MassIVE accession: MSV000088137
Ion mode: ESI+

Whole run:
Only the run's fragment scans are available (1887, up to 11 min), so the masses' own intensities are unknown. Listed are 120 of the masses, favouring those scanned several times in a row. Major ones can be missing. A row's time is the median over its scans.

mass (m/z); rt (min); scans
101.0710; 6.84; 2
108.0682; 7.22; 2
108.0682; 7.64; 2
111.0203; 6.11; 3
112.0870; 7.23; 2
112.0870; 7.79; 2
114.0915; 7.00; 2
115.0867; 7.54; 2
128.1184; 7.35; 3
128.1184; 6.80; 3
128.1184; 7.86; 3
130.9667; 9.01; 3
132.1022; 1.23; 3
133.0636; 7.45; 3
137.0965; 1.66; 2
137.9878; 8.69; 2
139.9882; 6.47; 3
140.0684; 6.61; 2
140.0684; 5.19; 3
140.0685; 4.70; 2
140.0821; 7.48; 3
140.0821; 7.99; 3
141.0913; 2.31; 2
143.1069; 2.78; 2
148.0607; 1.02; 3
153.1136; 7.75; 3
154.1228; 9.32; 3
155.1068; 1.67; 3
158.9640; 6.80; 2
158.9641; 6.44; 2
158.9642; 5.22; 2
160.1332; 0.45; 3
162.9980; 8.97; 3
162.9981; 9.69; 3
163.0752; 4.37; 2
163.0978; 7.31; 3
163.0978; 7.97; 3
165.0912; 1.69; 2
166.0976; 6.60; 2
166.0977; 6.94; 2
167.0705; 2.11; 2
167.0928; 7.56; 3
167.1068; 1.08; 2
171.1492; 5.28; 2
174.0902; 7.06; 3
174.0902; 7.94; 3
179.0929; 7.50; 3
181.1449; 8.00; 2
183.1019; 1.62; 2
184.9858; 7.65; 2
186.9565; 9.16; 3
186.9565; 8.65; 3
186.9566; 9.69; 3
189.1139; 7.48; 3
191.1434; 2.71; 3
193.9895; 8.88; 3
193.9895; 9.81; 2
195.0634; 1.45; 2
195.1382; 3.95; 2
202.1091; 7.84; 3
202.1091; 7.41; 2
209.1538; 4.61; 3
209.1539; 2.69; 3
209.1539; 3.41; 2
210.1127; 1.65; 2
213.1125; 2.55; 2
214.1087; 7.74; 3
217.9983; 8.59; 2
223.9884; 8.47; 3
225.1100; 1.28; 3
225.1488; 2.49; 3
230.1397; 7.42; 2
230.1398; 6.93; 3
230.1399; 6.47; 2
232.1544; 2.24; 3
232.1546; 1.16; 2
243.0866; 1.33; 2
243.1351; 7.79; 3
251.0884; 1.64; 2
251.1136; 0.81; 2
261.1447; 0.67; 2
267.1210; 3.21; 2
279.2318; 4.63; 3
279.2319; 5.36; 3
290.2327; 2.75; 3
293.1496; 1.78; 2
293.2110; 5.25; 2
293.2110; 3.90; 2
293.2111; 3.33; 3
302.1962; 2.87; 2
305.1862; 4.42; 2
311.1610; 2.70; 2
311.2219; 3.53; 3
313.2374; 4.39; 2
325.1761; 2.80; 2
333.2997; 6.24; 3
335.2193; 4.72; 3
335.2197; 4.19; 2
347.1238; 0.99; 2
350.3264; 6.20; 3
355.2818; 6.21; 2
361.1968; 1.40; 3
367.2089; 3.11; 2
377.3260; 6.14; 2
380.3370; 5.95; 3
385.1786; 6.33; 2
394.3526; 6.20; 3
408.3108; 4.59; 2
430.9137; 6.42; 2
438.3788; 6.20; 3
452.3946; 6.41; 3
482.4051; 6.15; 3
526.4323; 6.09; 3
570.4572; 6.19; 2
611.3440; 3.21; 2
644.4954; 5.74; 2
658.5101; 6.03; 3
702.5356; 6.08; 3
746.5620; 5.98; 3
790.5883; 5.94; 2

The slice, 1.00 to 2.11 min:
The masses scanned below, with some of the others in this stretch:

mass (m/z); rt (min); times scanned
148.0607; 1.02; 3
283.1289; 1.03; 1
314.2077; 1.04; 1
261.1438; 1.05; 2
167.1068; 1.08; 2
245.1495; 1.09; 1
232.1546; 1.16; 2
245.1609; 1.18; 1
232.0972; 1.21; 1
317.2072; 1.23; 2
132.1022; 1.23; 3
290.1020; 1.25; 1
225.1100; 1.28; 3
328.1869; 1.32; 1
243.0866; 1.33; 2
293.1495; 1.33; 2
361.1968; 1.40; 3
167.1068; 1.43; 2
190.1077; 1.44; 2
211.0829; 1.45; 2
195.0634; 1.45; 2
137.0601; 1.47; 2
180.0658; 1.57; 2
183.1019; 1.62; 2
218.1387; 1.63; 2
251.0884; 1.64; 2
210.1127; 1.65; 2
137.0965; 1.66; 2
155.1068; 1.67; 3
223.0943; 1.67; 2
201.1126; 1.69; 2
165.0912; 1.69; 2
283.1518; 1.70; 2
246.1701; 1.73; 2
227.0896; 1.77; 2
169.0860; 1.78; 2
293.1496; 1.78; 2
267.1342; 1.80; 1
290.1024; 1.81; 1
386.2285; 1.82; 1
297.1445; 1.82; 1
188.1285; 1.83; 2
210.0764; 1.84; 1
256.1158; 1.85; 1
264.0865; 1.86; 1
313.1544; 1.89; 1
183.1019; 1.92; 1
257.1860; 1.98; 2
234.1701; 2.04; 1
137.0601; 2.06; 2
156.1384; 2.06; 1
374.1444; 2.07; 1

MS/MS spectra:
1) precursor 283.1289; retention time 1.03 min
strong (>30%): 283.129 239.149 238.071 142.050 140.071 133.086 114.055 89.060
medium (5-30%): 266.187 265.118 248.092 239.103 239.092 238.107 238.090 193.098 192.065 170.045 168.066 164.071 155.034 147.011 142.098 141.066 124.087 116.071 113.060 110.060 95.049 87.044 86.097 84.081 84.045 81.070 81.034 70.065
Ion formula C13H19N2O5+; adduct and structure open. Estimated probability 0.93.
Peak formulas, by exact mass:
  283.129: precursor
  265.118: C13H17N2O4+ (loss of H2O)
  248.092: C13H14NO4+ (loss of H2O + NH3)
  239.103: C11H15N2O4+ (loss of C2H4O)
  239.092: C12H15O5+ (loss of CH4N2)
  238.107: C12H16NO4+ (loss of CH3NO)
  238.071: C11H12NO5+ (loss of C2H7N)
  193.098: C10H13N2O2+ (loss of C3H6O3)
  192.065: C10H10NO3+ (loss of C3H9NO2)
  170.045: C7H8NO4+ (loss of C6H11NO)
  168.066: C8H10NO3+ (loss of C5H9NO2)
  164.071: C9H10NO2+ (loss of C4H9NO3)
  155.034: C7H7O4+ (loss of C6H12N2O)
  142.050: C6H8NO3+ (loss of C7H11NO2)
  141.066: C6H9N2O2+ (loss of C7H10O3)
  140.071: C7H10NO2+ (loss of C6H9NO3)
  133.086: C6H13O3+ (loss of C7H6N2O2)
  116.071: C5H10NO2+ (loss of C8H9NO3)
  114.055: C5H8NO2+ (loss of C8H11NO3)
  113.060: C6H9O2+ (loss of C7H10N2O3)
  110.060: C6H8NO+ (loss of C7H11NO4)
  95.049: C6H7O+ (loss of C7H12N2O4)
  89.060: C4H9O2+ (loss of C9H10N2O3)
  87.044: C4H7O2+ (loss of C9H12N2O3)
  86.097: C5H12N+ (loss of C8H7NO5)
  84.081: C5H10N+ (loss of C8H9NO5)
  84.045: C4H6NO+ (loss of C9H13NO4)
  81.070: C6H9+
  81.034: C5H5O+
  70.065: C4H8N+

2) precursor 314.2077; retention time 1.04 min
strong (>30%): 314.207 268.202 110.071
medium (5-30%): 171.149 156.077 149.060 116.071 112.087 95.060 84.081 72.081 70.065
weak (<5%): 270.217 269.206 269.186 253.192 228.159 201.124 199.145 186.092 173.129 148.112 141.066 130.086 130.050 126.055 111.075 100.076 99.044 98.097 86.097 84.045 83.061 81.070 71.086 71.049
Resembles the [M+H]+ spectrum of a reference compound (CCCCCCCCC(=O)NC(Cc1c[nH]cn1)C(=O)O, m/z 296.1969); the precursor differs by +H2O. That gives C15H28N3O4+. The link is tentative.
Peak formulas, by exact mass:
  314.207: precursor
  270.217: C14H28N3O2+ (loss of CO2)
  269.186: C14H25N2O3+ (loss of CH3NO)
  268.202: C14H26N3O2+ (loss of CH2O2)
  253.192: C14H25N2O2+ (loss of CH3NO2)
  156.077: C6H10N3O2+ (loss of C9H18O2)
  116.071: C5H10NO2+ (loss of C10H18N2O2)
  112.087: C5H10N3+
  110.071: C5H8N3+
  95.060: C5H7N2+
  86.097: C5H12N+
  84.081: C5H10N+
  84.045: C4H6NO+
  83.061: C4H7N2+
  81.070: C6H9+
  72.081: C4H10N+
  71.049: C4H7O+
  70.065: C4H8N+

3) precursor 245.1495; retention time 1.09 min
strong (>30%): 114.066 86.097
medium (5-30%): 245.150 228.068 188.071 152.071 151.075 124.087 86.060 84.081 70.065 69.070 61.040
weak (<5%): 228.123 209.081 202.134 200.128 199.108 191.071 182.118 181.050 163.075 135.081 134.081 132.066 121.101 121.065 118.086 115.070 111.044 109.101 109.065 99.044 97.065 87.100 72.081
Likely formula C11H20N2O4 ([M+H]+, ion C11H21N2O4+). Estimated probability 0.79.
Peak formulas, by exact mass:
  245.150: precursor
  228.123: C11H18NO4+ (loss of NH3)
  200.128: C10H18NO3+ (loss of CH3NO)
  152.071: C8H10NO2+
  151.075: C9H11O2+
  134.081: C5H12NO3+ (loss of C6H9NO)
  111.044: C6H7O2+ (loss of C5H14N2O2)
  86.097: C5H12N+ (loss of C6H9NO4)
  86.060: C4H8NO+ (loss of C7H13NO3)
  84.081: C5H10N+ (loss of C6H11NO4)
  72.081: C4H10N+ (loss of C7H11NO4)
  70.065: C4H8N+ (loss of C7H13NO4)
  69.070: C5H9+ (loss of C6H12N2O4)
Ranked candidates for C11H20N2O4 [M+H]+:
  0.14 CC(C)CC(N)C(=O)N1CC(O)CC1C(=O)O
  0.08 isoleucyl-hydroxyproline, CCC(C)C(N)C(=O)N1CC(O)CC1C(=O)O
  0.78 something else

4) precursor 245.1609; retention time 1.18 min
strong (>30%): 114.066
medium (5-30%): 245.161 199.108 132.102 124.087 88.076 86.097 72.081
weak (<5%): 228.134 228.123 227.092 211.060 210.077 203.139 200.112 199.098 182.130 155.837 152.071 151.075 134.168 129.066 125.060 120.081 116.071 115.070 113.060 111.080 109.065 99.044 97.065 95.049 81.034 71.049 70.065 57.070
Likely formula C10H20N4O3 ([M+H]+, ion C10H21N4O3+). Estimated probability 0.93. Class: Carboxylic acids and derivatives.
Peak formulas, by exact mass:
  245.161: precursor
  199.108: C9H15N2O3+ (loss of CH6N2)
  152.071: C8H10NO2+
  132.102: C6H14NO2+ (loss of C4H7N3O)
  124.087: C6H10N3+ (loss of C4H11NO3)
  114.066: C4H8N3O+ (loss of C6H13NO2)
  109.065: C7H9O+ (loss of C3H12N4O2)
  88.076: C4H10NO+ (loss of C6H11N3O2)
  86.097: C5H12N+ (loss of C5H9N3O3)
  72.081: C4H10N+ (loss of C6H11N3O3)
Ranked candidates for C10H20N4O3 [M+H]+:
  0.06 CCC(C)C(NC(=O)CN(C)C(=N)N)C(=O)O
  0.05 CC(C)CC(NC(=O)CN(C)C(=N)N)C(=O)O
  0.89 something else

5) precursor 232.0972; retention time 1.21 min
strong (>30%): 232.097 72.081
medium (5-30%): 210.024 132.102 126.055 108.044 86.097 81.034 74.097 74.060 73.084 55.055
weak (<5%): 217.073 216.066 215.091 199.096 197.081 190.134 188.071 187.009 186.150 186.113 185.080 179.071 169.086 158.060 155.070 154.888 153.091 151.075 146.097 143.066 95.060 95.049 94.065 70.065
Tentative composition C13H14NO3+. Another ion of the same compound would help confirm this.

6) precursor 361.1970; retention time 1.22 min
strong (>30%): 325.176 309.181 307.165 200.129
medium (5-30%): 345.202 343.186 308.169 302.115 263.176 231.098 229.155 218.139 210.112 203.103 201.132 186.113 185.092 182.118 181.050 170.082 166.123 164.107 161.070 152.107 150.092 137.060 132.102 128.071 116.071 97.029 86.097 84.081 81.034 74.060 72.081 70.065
Likely formula C16H28N2O7 ([M+H]+, ion C16H29N2O7+). Estimated probability 0.80.
Peak formulas, by exact mass:
  343.186: C16H27N2O6+ (loss of H2O)
  325.176: C16H25N2O5+ (loss of 2 H2O)
  307.165: C16H23N2O4+ (loss of 3 H2O)
  263.176: C15H23N2O2+
  231.098: C9H15N2O5+ (loss of C7H14O2)
  229.155: C11H21N2O3+ (loss of C5H8O4)
  218.139: C10H20NO4+ (loss of C6H9NO3)
  210.112: C11H16NO3+ (loss of C5H13NO4)
  203.103: C8H15N2O4+ (loss of C8H14O3)
  200.129: C10H18NO3+ (loss of C6H11NO4)
  186.113: C9H16NO3+ (loss of C7H13NO4)
  185.092: C8H13N2O3+ (loss of C8H16O4)
  182.118: C10H16NO2+ (loss of C6H13NO5)
  181.050: C9H9O4+
  170.082: C8H12NO3+ (loss of C8H17NO4)
  166.123: C10H16NO+ (loss of C6H13NO6)
  164.107: C10H14NO+ (loss of C6H15NO6)
  152.107: C9H14NO+
  150.092: C9H12NO+
  137.060: C8H9O2+
  132.102: C6H14NO2+
  128.071: C6H10NO2+
  116.071: C5H10NO2+
  97.029: C5H5O2+
  86.097: C5H12N+
  84.081: C5H10N+
  81.034: C5H5O+
  74.060: C3H8NO+
  72.081: C4H10N+
  70.065: C4H8N+

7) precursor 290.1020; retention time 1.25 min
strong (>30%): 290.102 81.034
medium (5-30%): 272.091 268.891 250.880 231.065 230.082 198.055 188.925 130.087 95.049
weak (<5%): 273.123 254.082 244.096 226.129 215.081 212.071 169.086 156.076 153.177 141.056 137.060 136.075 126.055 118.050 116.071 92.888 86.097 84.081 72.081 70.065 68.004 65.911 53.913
Likely formula C15H15NO5 ([M+H]+, ion C15H16NO5+). Estimated probability 0.83.
Peak formulas, by exact mass:
  290.102: precursor
  272.091: C15H14NO4+ (loss of H2O)
  254.082: C15H12NO3+ (loss of 2 H2O)
  244.096: C14H14NO3+ (loss of CH2O2)
  231.065: C13H11O4+ (loss of C2H5NO)
  230.082: C13H12NO3+ (loss of C2H4O2)
  212.071: C13H10NO2+ (loss of C2H6O3)
  198.055: C12H8NO2+ (loss of C3H8O3)
  169.086: C9H13O3+ (loss of C6H3NO2)
  141.056: C7H9O3+ (loss of C8H7NO2)
  137.060: C8H9O2+ (loss of C7H7NO3)
  136.075: C8H10NO+ (loss of C7H6O4)
  126.055: C6H8NO2+ (loss of C9H8O3)
  118.050: C4H8NO3+ (loss of C11H8O2)
  116.071: C5H10NO2+ (loss of C10H6O3)
  95.049: C6H7O+ (loss of C9H9NO4)
  84.081: C5H10N+
  81.034: C5H5O+
  72.081: C4H10N+
  70.065: C4H8N+
Ranked candidates for C15H15NO5 [M+H]+:
  0.14 Actiketal, Cc1cc(C)c2c(c1)C(=O)C(O)(C1CC(=O)N=C(O)C1)O2
  0.86 something else

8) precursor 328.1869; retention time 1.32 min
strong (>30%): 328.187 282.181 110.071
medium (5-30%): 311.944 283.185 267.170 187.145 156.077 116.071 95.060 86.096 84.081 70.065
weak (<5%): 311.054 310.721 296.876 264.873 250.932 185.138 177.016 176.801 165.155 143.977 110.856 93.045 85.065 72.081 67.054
Likely formula C15H25N3O5 ([M+H]+, ion C15H26N3O5+). Estimated probability 0.86.
Peak formulas, by exact mass:
  328.187: precursor
  282.181: C14H24N3O3+ (loss of CH2O2)
  267.170: C14H23N2O3+ (loss of CH3NO2)
  187.145: C9H19N2O2+ (loss of C6H7NO3)
  156.077: C6H10N3O2+ (loss of C9H16O3)
  116.071: C5H10NO2+
  110.071: C5H8N3+
  95.060: C5H7N2+
  93.045: C5H5N2+
  86.096: C5H12N+
  85.065: C5H9O+
  84.081: C5H10N+
  72.081: C4H10N+
  70.065: C4H8N+
  67.054: C5H7+
Ranked candidates for C15H25N3O5 [M+H]+:
  0.11 O=C(CCCCCCC(O)CO)NC(Cc1cnc[nH]1)C(=O)O (in silico)
  0.89 something else

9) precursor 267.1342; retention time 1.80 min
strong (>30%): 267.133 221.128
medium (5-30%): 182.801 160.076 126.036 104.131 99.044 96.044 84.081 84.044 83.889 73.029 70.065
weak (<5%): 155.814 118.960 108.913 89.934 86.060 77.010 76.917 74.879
Likely formula C13H18N2O4 ([M+H]+, ion C13H19N2O4+). Estimated probability 0.71.
Peak formulas, by exact mass:
  267.133: precursor
  221.128: C12H17N2O2+ (loss of CH2O2)
  160.076: C10H10NO+ (loss of C3H9NO3)
  99.044: C5H7O2+ (loss of C8H12N2O2)
  96.044: C5H6NO+ (loss of C8H13NO3)
  86.060: C4H8NO+ (loss of C9H11NO3)
  84.081: C5H10N+ (loss of C8H9NO4)
  84.044: C4H6NO+ (loss of C9H13NO3)
  73.029: C3H5O2+ (loss of C10H14N2O2)
  70.065: C4H8N+ (loss of C9H11NO4)

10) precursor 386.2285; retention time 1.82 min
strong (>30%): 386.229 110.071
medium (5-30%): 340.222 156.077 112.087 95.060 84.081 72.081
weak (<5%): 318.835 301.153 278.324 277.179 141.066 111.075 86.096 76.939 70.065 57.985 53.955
Tentative composition C18H32N3O6+. Estimated probability 0.89.
Peak formulas, by exact mass:
  386.229: precursor
  340.222: C17H30N3O4+ (loss of CH2O2)
  156.077: C6H10N3O2+
  141.066: C6H9N2O2+
  112.087: C5H10N3+
  110.071: C5H8N3+
  95.060: C5H7N2+
  86.096: C5H12N+
  84.081: C5H10N+
  72.081: C4H10N+
  70.065: C4H8N+

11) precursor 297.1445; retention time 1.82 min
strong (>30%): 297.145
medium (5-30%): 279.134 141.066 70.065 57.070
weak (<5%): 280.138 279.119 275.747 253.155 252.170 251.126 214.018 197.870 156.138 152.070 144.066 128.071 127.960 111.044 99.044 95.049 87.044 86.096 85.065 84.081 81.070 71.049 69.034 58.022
Ion formula C14H21N2O5+; adduct and structure open. Estimated probability 0.94.
Peak formulas, by exact mass:
  297.145: precursor
  279.134: C14H19N2O4+ (loss of H2O)
  253.155: C13H21N2O3+ (loss of CO2)
  156.138: C9H18NO+ (loss of C5H3NO4)
  152.070: C8H10NO2+ (loss of C6H11NO3)
  144.066: C6H10NO3+ (loss of C8H11NO2)
  141.066: C6H9N2O2+ (loss of C8H12O3)
  128.071: C6H10NO2+ (loss of C8H11NO3)
  111.044: C6H7O2+ (loss of C8H14N2O3)
  99.044: C5H7O2+ (loss of C9H14N2O3)
  95.049: C6H7O+
  87.044: C4H7O2+
  86.096: C5H12N+
  85.065: C5H9O+
  84.081: C5H10N+
  81.070: C6H9+
  71.049: C4H7O+
  70.065: C4H8N+
  69.034: C4H5O+
  57.070: C4H9+

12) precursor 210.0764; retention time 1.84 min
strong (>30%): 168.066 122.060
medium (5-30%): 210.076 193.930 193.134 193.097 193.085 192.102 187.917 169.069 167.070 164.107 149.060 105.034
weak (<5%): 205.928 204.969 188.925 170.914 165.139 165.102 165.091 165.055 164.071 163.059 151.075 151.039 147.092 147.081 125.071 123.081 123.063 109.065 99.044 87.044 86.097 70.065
Likely formula C10H11NO4 ([M+H]+, ion C10H12NO4+). Estimated probability 0.95.
Peak formulas, by exact mass:
  210.076: precursor
  168.066: C8H10NO3+ (loss of C2H2O)
  167.070: C9H11O3+ (loss of HNCO)
  151.075: C9H11O2+ (loss of CHNO2)
  149.060: C9H9O2+ (loss of CH3NO2)
  123.081: C8H11O+ (loss of C2HNO3)
  122.060: C7H8NO+ (loss of C3H4O3)
  105.034: C7H5O+ (loss of C3H7NO3)

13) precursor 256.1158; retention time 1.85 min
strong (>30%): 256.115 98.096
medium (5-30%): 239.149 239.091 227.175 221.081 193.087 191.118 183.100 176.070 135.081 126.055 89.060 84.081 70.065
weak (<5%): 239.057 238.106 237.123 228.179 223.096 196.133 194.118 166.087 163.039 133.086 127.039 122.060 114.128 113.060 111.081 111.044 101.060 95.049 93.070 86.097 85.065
Likely formula C10H19NO5 ([M+Na]+, ion C10H19NNaO5+). Another ion of the same compound would help confirm this. Estimated probability 0.93.
Peak formulas, by exact mass:
  256.115: precursor
  238.106: C10H17NNaO4+ (loss of H2O)
  183.100: C8H16NaO3+ (loss of C2H3NO2)
  166.087: C9H12NO2+
  135.081: C9H11O+
  133.086: C6H13O3+ (loss of C4H6NNaO2)
  127.039: C6H7O3+
  126.055: C6H8NO2+
  122.060: C7H8NO+
  114.128: C7H16N+ (loss of C3H3NaO5)
  113.060: C6H9O2+ (loss of C4H10NNaO3)
  111.081: C7H11O+ (loss of C3H8NNaO4)
  111.044: C6H7O2+
  101.060: C5H9O2+ (loss of C5H10NNaO3)
  98.096: C6H12N+ (loss of C4H7NaO5)
  95.049: C6H7O+
  93.070: C7H9+
  89.060: C4H9O2+ (loss of C6H10NNaO3)
  86.097: C5H12N+ (loss of C5H7NaO5)
  85.065: C5H9O+ (loss of C5H10NNaO4)
  84.081: C5H10N+ (loss of C5H9NaO5)
  70.065: C4H8N+ (loss of C6H11NaO5)

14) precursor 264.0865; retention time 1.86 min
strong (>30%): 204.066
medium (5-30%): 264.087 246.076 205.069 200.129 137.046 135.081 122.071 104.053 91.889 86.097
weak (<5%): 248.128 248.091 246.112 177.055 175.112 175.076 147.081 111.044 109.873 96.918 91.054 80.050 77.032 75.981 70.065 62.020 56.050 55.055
Likely formula C13H13NO5 ([M+H]+, ion C13H14NO5+). Estimated probability 0.71.
Peak formulas, by exact mass:
  264.087: precursor
  246.076: C13H12NO4+ (loss of H2O)
  204.066: C11H10NO3+ (loss of C2H4O2)
  177.055: C10H9O3+ (loss of C3H5NO2)
  175.076: C11H11O2+ (loss of C2H3NO3)
  135.081: C9H11O+ (loss of C4H3NO4)
  80.050: C5H6N+ (loss of C8H8O5)
  70.065: C4H8N+ (loss of C9H6O5)

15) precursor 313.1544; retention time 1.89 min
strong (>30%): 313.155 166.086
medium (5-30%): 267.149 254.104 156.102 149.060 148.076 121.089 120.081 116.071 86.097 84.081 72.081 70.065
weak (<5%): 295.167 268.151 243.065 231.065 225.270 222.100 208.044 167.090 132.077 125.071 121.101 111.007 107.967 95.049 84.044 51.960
Likely formula C18H20N2O3 ([M+H]+, ion C18H21N2O3+). Estimated probability 0.92.
Peak formulas, by exact mass:
  313.155: precursor
  267.149: C17H19N2O+ (loss of CH2O2)
  254.104: C15H14N2O2+•
  166.086: C9H12NO2+ (loss of C9H9NO)
  156.102: C8H14NO2+ (loss of C10H7NO)
  149.060: C9H9O2+ (loss of C9H12N2O)
  148.076: C9H10NO+ (loss of C9H11NO2)
  125.071: C6H9N2O+ (loss of C12H12O2)
  121.101: C9H13+ (loss of C9H8N2O3)
  121.089: C8H11N+•
  120.081: C8H10N+ (loss of C10H11NO3)
  116.071: C5H10NO2+ (loss of C13H11NO)
  111.007: C5H3O3+
  95.049: C6H7O+
  86.097: C5H12N+
  84.081: C5H10N+
  84.044: C4H6NO+
  72.081: C4H10N+
  70.065: C4H8N+
Ranked candidates for C18H20N2O3 [M+H]+:
  0.13 Phe-Phe, NC(Cc1ccccc1)C(=O)NC(Cc1ccccc1)C(=O)O
  0.87 something else

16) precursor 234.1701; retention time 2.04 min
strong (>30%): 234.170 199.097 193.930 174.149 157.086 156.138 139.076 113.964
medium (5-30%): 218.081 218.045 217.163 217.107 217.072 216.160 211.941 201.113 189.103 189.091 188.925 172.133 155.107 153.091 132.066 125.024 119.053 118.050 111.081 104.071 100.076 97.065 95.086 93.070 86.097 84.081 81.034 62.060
Ion formula C11H24NO4+; adduct and structure open. Estimated probability 0.94.
Peak formulas, by exact mass:
  234.170: precursor
  216.160: C11H22NO3+ (loss of H2O)
  174.149: C9H20NO2+ (loss of C2H4O2)
  172.133: C9H18NO2+ (loss of C2H6O2)
  157.086: C8H13O3+
  156.138: C9H18NO+ (loss of C2H6O3)
  155.107: C9H15O2+
  153.091: C9H13O2+
  139.076: C8H11O2+
  132.066: C5H10NO3+ (loss of C6H14O)
  118.050: C4H8NO3+ (loss of C7H16O)
  111.081: C7H11O+
  104.071: C4H10NO2+ (loss of C7H14O2)
  100.076: C5H10NO+ (loss of C6H14O3)
  97.065: C6H9O+
  95.086: C7H11+
  93.070: C7H9+
  86.097: C5H12N+ (loss of C6H12O4)
  84.081: C5H10N+ (loss of C6H14O4)
  81.034: C5H5O+
  62.060: C2H8NO+ (loss of C9H16O3)

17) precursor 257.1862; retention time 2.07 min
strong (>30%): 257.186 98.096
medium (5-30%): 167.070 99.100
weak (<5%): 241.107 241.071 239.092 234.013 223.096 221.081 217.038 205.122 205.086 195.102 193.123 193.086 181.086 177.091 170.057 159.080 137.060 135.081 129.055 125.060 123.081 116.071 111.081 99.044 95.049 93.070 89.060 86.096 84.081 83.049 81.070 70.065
Likely formula C13H24N2O3 ([M+H]+, ion C13H25N2O3+). Estimated probability 0.93.
Peak formulas, by exact mass:
  257.186: precursor
  98.096: C6H12N+ (loss of C7H13NO3)

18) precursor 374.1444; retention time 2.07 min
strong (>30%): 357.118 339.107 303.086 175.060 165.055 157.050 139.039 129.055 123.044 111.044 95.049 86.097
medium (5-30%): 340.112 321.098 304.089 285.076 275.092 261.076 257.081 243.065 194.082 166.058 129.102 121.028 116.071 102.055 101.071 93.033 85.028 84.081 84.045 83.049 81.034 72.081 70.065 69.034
Ion formula C16H24NO9+; adduct and structure open. Estimated probability 1.00. Class: Organooxygen compounds.
Peak formulas, by exact mass:
  357.118: C16H21O9+ (loss of NH3)
  339.107: C16H19O8+ (loss of H2O + NH3)
  321.098: C16H17O7+ (loss of 2 H2O + NH3)
  303.086: C16H15O6+
  285.076: C16H13O5+
  275.092: C15H15O5+
  261.076: C14H13O5+
  257.081: C15H13O4+
  243.065: C14H11O4+
  194.082: C10H12NO3+ (loss of C6H12O6)
  175.060: C7H11O5+ (loss of C9H13NO4)
  165.055: C9H9O3+
  157.050: C7H9O4+
  139.039: C7H7O3+
  129.055: C6H9O3+
  123.044: C7H7O2+
  121.028: C7H5O2+
  111.044: C6H7O2+
  95.049: C6H7O+
  93.033: C6H5O+
  85.028: C4H5O2+
  83.049: C5H7O+
  81.034: C5H5O+
  69.034: C4H5O+

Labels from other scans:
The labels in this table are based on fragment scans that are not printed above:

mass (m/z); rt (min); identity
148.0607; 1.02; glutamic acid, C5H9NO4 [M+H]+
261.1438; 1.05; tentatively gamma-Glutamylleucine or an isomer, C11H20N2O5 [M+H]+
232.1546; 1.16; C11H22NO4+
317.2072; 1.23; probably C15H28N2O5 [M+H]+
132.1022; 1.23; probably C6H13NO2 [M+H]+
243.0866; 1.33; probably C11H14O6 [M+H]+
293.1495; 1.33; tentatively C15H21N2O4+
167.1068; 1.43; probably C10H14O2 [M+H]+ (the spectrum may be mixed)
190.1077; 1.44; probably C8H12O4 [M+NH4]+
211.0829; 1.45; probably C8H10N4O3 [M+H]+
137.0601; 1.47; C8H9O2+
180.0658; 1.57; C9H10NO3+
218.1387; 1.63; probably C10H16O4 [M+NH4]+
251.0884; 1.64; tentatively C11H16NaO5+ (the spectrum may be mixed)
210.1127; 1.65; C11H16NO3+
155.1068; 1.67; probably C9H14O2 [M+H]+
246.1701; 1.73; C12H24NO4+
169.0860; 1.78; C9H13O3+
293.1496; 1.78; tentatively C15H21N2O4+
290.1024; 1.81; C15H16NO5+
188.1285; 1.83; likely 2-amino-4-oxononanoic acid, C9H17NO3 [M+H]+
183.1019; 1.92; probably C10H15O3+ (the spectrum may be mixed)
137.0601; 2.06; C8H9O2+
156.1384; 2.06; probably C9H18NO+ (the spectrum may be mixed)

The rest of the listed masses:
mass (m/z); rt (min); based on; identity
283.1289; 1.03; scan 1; C13H19N2O5+
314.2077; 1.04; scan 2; C15H28N3O4+
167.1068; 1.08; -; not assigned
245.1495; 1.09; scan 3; probably C11H20N2O4 [M+H]+
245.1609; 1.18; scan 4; probably C10H20N4O3 [M+H]+
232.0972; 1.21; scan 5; tentatively C13H14NO3+
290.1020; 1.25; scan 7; probably C15H15NO5 [M+H]+
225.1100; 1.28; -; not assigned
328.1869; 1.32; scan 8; probably C15H25N3O5 [M+H]+
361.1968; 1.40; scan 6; probably C16H28N2O7 [M+H]+
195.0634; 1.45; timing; probably [M+Na]+ of the molecule that gives 190.1077 (C8H12O4)
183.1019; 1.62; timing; probably [M+H-H2O]+ of the molecule that gives 218.1387 (C10H16O4)
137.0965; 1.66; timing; probably [M+H-H2O]+ of the molecule that gives 155.1068 (C9H14O2)
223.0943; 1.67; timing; probably [M+Na]+ of the molecule that gives 218.1387 (C10H16O4)
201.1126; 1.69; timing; probably [M+H]+ of the molecule that gives 218.1387 (C10H16O4)
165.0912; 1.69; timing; probably [M+H-2H2O]+ of the molecule that gives 218.1387 (C10H16O4)
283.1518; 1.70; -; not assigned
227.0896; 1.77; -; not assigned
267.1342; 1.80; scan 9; probably C13H18N2O4 [M+H]+
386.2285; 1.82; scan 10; tentatively C18H32N3O6+
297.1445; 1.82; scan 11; C14H21N2O5+
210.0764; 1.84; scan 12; probably C10H11NO4 [M+H]+
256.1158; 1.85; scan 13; probably C10H19NO5 [M+Na]+
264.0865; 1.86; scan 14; probably C13H13NO5 [M+H]+
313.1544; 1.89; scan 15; probably C18H20N2O3 [M+H]+
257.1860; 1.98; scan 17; probably C13H24N2O3 [M+H]+
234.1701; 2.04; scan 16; C11H24NO4+
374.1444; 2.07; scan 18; C16H24NO9+

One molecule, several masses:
- At 1.44 min, 2 masses probably come from one molecule, C8H12O4: 190.1077 [M+NH4]+ and 195.0634 [M+Na]+.
- At 1.63 min, 5 masses probably come from one molecule, C10H16O4: 218.1387 [M+NH4]+, 201.1126 [M+H]+, 223.0943 [M+Na]+, 183.1019 [M+H-H2O]+ and 165.0912 [M+H-2H2O]+.
- At 1.67 min, 2 masses probably come from one molecule, C9H14O2: 155.1068 [M+H]+ and 137.0965 [M+H-H2O]+.